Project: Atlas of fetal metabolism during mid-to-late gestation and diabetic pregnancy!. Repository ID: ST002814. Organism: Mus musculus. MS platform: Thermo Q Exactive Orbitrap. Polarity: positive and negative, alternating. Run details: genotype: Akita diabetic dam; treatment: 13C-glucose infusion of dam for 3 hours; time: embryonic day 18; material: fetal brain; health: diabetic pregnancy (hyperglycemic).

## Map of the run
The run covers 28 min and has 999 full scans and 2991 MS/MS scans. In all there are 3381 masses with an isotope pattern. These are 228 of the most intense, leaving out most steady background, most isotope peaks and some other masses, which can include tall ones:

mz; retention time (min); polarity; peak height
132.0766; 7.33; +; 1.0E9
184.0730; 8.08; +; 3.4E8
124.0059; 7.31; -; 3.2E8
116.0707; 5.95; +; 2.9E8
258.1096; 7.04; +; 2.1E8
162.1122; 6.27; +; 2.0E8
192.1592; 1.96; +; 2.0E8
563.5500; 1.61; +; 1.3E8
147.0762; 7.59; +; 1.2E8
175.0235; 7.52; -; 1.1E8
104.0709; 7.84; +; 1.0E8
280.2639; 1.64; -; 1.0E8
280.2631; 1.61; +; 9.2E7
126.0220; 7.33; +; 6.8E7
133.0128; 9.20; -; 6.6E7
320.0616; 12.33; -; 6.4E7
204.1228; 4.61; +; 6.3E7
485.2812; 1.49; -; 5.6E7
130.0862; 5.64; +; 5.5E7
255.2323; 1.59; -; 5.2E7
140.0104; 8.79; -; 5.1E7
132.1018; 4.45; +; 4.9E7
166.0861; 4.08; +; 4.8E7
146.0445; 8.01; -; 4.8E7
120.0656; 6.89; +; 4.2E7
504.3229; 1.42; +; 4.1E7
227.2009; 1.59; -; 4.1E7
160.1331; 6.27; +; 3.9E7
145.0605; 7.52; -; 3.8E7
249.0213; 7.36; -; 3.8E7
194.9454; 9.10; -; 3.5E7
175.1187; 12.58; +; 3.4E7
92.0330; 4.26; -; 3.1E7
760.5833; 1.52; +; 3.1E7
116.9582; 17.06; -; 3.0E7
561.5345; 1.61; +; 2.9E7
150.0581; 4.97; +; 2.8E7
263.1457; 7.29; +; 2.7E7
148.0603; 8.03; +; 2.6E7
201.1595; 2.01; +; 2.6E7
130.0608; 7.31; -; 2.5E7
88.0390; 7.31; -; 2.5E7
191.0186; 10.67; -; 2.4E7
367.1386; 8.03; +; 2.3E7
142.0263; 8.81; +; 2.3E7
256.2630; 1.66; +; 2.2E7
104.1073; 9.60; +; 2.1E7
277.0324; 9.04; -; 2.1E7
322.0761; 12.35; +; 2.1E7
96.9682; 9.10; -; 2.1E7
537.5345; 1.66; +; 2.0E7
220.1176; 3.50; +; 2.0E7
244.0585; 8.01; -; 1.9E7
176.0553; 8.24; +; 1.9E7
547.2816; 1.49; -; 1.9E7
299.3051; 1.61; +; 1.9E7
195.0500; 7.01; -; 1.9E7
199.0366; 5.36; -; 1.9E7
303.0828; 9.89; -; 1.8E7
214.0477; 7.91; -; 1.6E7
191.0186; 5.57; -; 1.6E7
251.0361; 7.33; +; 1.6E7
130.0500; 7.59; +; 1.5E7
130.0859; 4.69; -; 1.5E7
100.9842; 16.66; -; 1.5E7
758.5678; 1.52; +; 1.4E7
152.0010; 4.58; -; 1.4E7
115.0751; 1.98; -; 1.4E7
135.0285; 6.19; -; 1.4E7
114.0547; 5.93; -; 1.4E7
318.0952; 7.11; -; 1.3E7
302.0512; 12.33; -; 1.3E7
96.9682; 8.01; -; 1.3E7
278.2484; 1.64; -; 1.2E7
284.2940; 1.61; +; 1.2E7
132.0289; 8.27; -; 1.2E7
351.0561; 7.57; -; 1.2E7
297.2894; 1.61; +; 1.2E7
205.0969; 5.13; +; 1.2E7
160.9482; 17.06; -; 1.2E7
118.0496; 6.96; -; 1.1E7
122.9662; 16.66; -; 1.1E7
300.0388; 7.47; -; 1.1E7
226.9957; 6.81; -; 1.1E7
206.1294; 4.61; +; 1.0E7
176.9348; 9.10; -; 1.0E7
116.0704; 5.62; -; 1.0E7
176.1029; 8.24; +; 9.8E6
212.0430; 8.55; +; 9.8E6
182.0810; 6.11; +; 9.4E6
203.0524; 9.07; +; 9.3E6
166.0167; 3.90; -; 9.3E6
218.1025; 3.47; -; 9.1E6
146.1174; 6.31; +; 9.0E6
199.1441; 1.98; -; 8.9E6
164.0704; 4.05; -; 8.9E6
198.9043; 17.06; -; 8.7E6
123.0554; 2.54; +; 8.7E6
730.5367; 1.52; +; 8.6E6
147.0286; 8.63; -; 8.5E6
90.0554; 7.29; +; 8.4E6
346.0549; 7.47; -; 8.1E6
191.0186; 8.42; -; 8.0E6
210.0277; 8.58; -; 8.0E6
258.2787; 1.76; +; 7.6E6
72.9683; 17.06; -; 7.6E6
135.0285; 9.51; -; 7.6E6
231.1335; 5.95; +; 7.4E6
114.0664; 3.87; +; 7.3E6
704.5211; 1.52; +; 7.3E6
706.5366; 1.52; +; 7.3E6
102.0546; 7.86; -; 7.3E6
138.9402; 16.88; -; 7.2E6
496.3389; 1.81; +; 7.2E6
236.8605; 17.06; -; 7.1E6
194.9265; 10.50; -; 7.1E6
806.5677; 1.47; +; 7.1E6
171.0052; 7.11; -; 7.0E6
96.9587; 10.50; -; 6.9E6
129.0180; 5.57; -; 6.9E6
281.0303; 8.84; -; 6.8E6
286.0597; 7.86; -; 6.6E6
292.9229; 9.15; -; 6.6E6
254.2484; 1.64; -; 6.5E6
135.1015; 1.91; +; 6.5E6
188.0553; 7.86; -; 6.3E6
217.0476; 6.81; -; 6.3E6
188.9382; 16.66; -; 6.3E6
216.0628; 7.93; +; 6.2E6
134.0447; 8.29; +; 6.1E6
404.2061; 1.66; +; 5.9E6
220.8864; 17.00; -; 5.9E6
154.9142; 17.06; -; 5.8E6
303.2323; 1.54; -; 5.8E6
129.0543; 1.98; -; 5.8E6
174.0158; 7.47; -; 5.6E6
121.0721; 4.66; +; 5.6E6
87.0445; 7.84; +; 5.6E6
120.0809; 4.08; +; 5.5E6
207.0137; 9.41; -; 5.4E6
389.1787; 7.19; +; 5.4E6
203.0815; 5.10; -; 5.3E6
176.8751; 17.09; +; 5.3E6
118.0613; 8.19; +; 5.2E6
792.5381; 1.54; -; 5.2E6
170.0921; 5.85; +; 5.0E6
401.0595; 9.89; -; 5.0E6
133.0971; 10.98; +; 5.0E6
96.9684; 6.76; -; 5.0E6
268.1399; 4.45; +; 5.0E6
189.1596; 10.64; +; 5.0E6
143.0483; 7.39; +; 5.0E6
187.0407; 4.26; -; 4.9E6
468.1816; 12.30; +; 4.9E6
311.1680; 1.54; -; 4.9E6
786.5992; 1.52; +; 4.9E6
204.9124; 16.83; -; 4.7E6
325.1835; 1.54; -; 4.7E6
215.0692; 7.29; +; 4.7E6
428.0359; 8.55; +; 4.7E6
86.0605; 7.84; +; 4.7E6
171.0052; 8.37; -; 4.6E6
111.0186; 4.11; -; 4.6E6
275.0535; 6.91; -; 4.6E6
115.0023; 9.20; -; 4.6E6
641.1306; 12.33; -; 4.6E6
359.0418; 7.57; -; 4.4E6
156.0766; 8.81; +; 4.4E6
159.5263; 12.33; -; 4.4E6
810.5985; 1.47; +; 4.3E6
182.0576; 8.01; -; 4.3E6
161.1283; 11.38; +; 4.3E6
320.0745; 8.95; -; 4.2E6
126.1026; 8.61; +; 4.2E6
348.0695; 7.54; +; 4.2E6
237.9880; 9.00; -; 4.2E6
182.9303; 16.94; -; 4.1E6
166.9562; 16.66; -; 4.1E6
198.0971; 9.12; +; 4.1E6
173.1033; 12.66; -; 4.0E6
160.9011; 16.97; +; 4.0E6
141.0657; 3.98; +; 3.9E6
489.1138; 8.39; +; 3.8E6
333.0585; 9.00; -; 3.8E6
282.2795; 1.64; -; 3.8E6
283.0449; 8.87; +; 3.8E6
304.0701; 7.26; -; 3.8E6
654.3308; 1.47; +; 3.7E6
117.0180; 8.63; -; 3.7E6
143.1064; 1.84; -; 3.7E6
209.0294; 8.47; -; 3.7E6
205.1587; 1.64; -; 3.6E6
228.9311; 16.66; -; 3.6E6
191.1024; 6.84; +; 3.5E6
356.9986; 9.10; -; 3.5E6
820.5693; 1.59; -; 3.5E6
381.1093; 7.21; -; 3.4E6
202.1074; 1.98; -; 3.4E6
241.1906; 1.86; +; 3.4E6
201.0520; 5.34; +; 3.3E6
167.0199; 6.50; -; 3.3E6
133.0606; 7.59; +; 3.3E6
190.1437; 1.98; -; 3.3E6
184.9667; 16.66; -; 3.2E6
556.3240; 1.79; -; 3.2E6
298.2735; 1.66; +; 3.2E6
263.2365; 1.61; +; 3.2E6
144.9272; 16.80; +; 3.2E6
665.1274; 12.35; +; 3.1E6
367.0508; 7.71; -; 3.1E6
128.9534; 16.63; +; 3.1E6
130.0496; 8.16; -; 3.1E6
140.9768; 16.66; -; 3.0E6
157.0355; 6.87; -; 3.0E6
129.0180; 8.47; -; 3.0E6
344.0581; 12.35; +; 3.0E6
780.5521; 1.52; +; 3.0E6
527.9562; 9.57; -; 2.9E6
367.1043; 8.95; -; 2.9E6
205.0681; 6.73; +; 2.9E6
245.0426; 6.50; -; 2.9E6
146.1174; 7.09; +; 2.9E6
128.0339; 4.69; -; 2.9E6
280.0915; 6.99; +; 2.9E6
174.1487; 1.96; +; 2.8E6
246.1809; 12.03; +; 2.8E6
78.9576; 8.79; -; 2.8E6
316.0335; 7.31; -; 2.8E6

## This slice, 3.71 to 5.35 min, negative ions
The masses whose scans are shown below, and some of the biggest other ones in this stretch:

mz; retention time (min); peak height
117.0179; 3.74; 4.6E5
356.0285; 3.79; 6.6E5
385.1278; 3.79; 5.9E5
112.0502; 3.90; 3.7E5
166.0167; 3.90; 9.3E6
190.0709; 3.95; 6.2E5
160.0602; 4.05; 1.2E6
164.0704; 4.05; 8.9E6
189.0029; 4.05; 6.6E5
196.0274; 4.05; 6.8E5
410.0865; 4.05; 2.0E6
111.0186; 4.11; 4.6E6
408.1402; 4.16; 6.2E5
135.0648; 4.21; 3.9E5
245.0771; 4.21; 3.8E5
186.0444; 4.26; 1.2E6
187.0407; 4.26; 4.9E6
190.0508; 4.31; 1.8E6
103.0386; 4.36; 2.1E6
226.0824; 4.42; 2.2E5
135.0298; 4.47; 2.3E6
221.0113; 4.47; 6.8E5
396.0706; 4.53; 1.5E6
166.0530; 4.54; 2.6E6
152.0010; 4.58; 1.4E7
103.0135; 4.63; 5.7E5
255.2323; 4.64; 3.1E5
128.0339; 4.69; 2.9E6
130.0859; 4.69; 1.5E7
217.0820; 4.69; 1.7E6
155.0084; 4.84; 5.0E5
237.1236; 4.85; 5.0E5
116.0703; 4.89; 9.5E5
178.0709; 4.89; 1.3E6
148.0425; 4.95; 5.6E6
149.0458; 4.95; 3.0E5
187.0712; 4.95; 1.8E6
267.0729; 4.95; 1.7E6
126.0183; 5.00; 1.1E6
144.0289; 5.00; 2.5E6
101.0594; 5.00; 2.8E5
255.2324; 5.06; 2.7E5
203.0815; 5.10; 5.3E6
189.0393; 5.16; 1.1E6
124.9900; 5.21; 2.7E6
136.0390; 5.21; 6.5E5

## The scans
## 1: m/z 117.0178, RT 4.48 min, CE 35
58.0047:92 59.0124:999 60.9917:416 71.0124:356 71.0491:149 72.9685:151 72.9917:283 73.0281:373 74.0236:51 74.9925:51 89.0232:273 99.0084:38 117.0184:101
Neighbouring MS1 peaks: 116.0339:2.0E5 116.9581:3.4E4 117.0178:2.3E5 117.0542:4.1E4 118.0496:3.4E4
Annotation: Losses from the precursor: CO to 89.0232, CO2 to 73.0281, CH2O2 to 71.0124. No confident formula. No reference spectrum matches.

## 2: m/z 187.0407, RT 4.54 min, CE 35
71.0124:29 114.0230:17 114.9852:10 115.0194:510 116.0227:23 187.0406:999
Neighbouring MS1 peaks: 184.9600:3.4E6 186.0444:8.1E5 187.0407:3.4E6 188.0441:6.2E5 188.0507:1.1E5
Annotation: Formula candidates: C11H7O3-, score 0.27. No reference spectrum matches.

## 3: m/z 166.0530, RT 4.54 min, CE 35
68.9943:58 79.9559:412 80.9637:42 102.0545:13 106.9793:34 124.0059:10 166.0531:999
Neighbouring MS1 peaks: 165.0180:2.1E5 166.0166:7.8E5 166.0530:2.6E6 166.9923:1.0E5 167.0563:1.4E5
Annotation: Reads as inorganic or metal-containing ion. This scan alone may not settle the call. Confidence 0.78.

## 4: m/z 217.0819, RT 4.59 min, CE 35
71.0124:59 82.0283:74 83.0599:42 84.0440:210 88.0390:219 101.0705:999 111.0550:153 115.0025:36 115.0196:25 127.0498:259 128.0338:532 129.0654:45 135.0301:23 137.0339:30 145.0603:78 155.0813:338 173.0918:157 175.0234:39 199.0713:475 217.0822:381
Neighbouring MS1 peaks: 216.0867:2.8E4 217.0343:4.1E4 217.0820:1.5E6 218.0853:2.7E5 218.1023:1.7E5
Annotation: Losses from the precursor: H2O to 199.0713, CO2 to 173.0918, C5H7NO3 to 88.0390. No confident formula. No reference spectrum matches.

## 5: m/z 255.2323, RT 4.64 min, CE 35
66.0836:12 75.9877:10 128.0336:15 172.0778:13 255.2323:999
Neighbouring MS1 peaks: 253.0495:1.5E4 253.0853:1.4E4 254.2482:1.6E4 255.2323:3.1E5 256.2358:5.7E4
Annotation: Composition C16H31O2-; not identified further.

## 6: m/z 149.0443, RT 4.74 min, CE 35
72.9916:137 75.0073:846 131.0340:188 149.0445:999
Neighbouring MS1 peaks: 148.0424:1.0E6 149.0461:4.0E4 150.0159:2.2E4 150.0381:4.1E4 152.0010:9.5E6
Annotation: Best ion formula, uncertain: C5H9O5-. This scan alone may not settle the call.

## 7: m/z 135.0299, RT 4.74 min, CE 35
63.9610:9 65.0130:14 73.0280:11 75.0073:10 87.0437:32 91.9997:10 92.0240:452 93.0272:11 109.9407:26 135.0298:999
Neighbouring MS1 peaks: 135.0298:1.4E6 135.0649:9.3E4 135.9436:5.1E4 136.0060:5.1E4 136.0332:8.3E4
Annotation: Composition C4H7O5-; not identified further. This ion alone may not settle the call.

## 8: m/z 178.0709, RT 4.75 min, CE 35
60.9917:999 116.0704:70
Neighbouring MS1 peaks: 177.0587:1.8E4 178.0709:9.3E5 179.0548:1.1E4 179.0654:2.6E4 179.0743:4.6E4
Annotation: Best ion formula, uncertain: C6H12NO5-. This ion alone may not settle the call.

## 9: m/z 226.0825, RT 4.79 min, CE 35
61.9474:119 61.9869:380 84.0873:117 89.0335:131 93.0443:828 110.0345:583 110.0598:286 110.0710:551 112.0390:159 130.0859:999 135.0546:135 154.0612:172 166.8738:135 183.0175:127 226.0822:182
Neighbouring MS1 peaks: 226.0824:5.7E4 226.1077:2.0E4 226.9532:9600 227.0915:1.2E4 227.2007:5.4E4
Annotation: Best ion formula, uncertain: C9H12N3O4-. This scan alone may not settle the call.

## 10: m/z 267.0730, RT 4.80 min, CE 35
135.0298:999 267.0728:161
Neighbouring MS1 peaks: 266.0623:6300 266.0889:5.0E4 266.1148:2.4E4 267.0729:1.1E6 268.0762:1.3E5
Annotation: Likely Inosine, O=c1nc[nH]c2c1ncn2C1OC(CO)C(O)C1O (C10H12N4O5, [M-H]-). Confidence 0.74.
Structure candidates for C10H12N4O5 [M-H]-, most likely first: Inosine, O=c1nc[nH]c2c1ncn2C1OC(CO)C(O)C1O (0.74) | Allopurinol riboside, OCC1OC(n2ncc3c(O)ncnc32)C(O)C1O (0.06) | other (0.20)
Fragment ions: 135.0298 C4H7O5- | 267.0728 C10H11N4O5- (precursor)

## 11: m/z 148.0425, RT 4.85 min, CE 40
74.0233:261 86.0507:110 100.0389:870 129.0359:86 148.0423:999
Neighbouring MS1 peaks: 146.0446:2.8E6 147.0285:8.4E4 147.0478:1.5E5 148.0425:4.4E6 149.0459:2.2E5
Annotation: Best ion formula, uncertain: C5H8NO4-. The selected precursor is its M+2 isotope peak.

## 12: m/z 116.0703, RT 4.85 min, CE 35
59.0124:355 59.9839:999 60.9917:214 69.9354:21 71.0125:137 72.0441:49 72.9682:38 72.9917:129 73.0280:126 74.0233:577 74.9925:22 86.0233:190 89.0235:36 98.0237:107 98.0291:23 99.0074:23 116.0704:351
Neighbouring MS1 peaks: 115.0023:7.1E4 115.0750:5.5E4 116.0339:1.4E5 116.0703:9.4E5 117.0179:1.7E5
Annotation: Losses from the precursor: C3H6 to 74.0233, C2H7N to 71.0125. No confident formula. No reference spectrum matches.

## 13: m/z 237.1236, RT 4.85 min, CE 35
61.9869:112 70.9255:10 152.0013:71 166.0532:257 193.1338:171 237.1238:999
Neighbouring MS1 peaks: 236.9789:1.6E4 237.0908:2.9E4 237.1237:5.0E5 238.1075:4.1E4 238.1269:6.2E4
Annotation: Best ion formula, uncertain: C12H17N2O3-. This scan alone may not settle the call.

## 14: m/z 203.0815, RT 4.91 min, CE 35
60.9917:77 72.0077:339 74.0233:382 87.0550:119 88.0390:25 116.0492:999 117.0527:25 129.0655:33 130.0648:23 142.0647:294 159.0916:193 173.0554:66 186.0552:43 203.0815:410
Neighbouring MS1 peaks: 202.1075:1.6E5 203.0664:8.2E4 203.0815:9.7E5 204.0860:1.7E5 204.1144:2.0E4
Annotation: Best ion formula, uncertain: C11H11N2O2-. The call may need more than this one scan.

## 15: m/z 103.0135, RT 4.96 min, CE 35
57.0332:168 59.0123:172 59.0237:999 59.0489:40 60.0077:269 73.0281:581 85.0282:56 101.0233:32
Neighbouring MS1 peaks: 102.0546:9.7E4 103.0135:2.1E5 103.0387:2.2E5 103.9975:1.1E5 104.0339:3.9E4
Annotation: Losses from the precursor: CO2 to 59.0237. No confident formula. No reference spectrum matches. The spectrum may be mixed.

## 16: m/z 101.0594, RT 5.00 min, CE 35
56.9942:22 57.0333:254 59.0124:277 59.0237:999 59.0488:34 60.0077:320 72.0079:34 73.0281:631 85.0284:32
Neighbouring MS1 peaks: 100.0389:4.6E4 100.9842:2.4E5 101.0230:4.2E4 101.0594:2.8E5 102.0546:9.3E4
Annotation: Losses from the precursor: C2H4 to 73.0281. No confident formula. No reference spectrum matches. The spectrum may be mixed.

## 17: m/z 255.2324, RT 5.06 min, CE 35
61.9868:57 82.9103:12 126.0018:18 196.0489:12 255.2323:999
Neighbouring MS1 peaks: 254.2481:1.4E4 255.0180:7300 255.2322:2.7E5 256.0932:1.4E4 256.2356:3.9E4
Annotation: Composition C16H31O2-; not identified further.

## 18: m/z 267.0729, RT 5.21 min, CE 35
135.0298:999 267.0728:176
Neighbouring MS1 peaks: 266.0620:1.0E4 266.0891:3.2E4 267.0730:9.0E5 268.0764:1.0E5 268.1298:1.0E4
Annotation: Likely Inosine, O=c1nc[nH]c2c1ncn2C1OC(CO)C(O)C1O (C10H12N4O5, [M-H]-). Confidence 0.74.
Structure candidates for C10H12N4O5 [M-H]-, most likely first: Inosine, O=c1nc[nH]c2c1ncn2C1OC(CO)C(O)C1O (0.74) | Allopurinol riboside, OCC1OC(n2ncc3c(O)ncnc32)C(O)C1O (0.06) | other (0.20)
Fragment ions: 135.0298 C4H7O5- | 267.0728 C10H11N4O5- (precursor)

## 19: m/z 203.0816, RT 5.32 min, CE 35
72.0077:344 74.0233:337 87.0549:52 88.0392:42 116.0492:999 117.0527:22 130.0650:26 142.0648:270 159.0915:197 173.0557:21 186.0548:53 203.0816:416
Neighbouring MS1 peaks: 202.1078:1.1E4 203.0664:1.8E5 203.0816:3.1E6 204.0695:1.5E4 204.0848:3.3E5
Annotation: Best ion formula, uncertain: C11H11N2O2-. The call may need more than this one scan.

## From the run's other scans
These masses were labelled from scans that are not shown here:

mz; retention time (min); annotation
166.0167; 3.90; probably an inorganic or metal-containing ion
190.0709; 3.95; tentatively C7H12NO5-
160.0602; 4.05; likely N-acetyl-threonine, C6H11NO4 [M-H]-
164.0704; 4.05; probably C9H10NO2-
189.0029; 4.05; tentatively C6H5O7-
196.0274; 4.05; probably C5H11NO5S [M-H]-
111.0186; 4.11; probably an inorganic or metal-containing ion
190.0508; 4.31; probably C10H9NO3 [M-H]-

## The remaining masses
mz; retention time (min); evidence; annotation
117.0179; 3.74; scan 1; no label
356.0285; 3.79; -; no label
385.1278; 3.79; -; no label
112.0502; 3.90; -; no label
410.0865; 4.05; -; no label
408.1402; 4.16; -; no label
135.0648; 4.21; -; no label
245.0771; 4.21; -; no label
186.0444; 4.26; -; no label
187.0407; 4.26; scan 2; no label
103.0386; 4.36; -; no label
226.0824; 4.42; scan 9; tentatively C9H12N3O4-
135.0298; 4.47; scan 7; probably C4H7O5-
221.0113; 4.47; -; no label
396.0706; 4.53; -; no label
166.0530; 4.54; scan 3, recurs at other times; probably an inorganic or metal-containing ion (perhaps background, or a peak's tail)
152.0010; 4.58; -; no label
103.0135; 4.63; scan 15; no label
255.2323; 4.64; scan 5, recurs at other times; probably C16H31O2- (perhaps background, or a peak's tail)
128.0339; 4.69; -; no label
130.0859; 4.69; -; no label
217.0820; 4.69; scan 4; no label
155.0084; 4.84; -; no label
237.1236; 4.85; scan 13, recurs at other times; tentatively C12H17N2O3- (perhaps background, or a peak's tail)
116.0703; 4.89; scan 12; no label
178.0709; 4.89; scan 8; tentatively C6H12NO5-
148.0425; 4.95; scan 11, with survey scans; probably an isotope peak of 146.0445
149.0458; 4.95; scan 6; tentatively C5H9O5-
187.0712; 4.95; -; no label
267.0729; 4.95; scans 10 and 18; likely Inosine, C10H12N4O5 [M-H]-
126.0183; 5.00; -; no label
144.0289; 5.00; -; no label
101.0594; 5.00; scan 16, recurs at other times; no label (perhaps background, or a peak's tail)
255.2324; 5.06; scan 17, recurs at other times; probably C16H31O2- (perhaps background, or a peak's tail)
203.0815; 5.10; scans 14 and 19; tentatively C11H11N2O2-
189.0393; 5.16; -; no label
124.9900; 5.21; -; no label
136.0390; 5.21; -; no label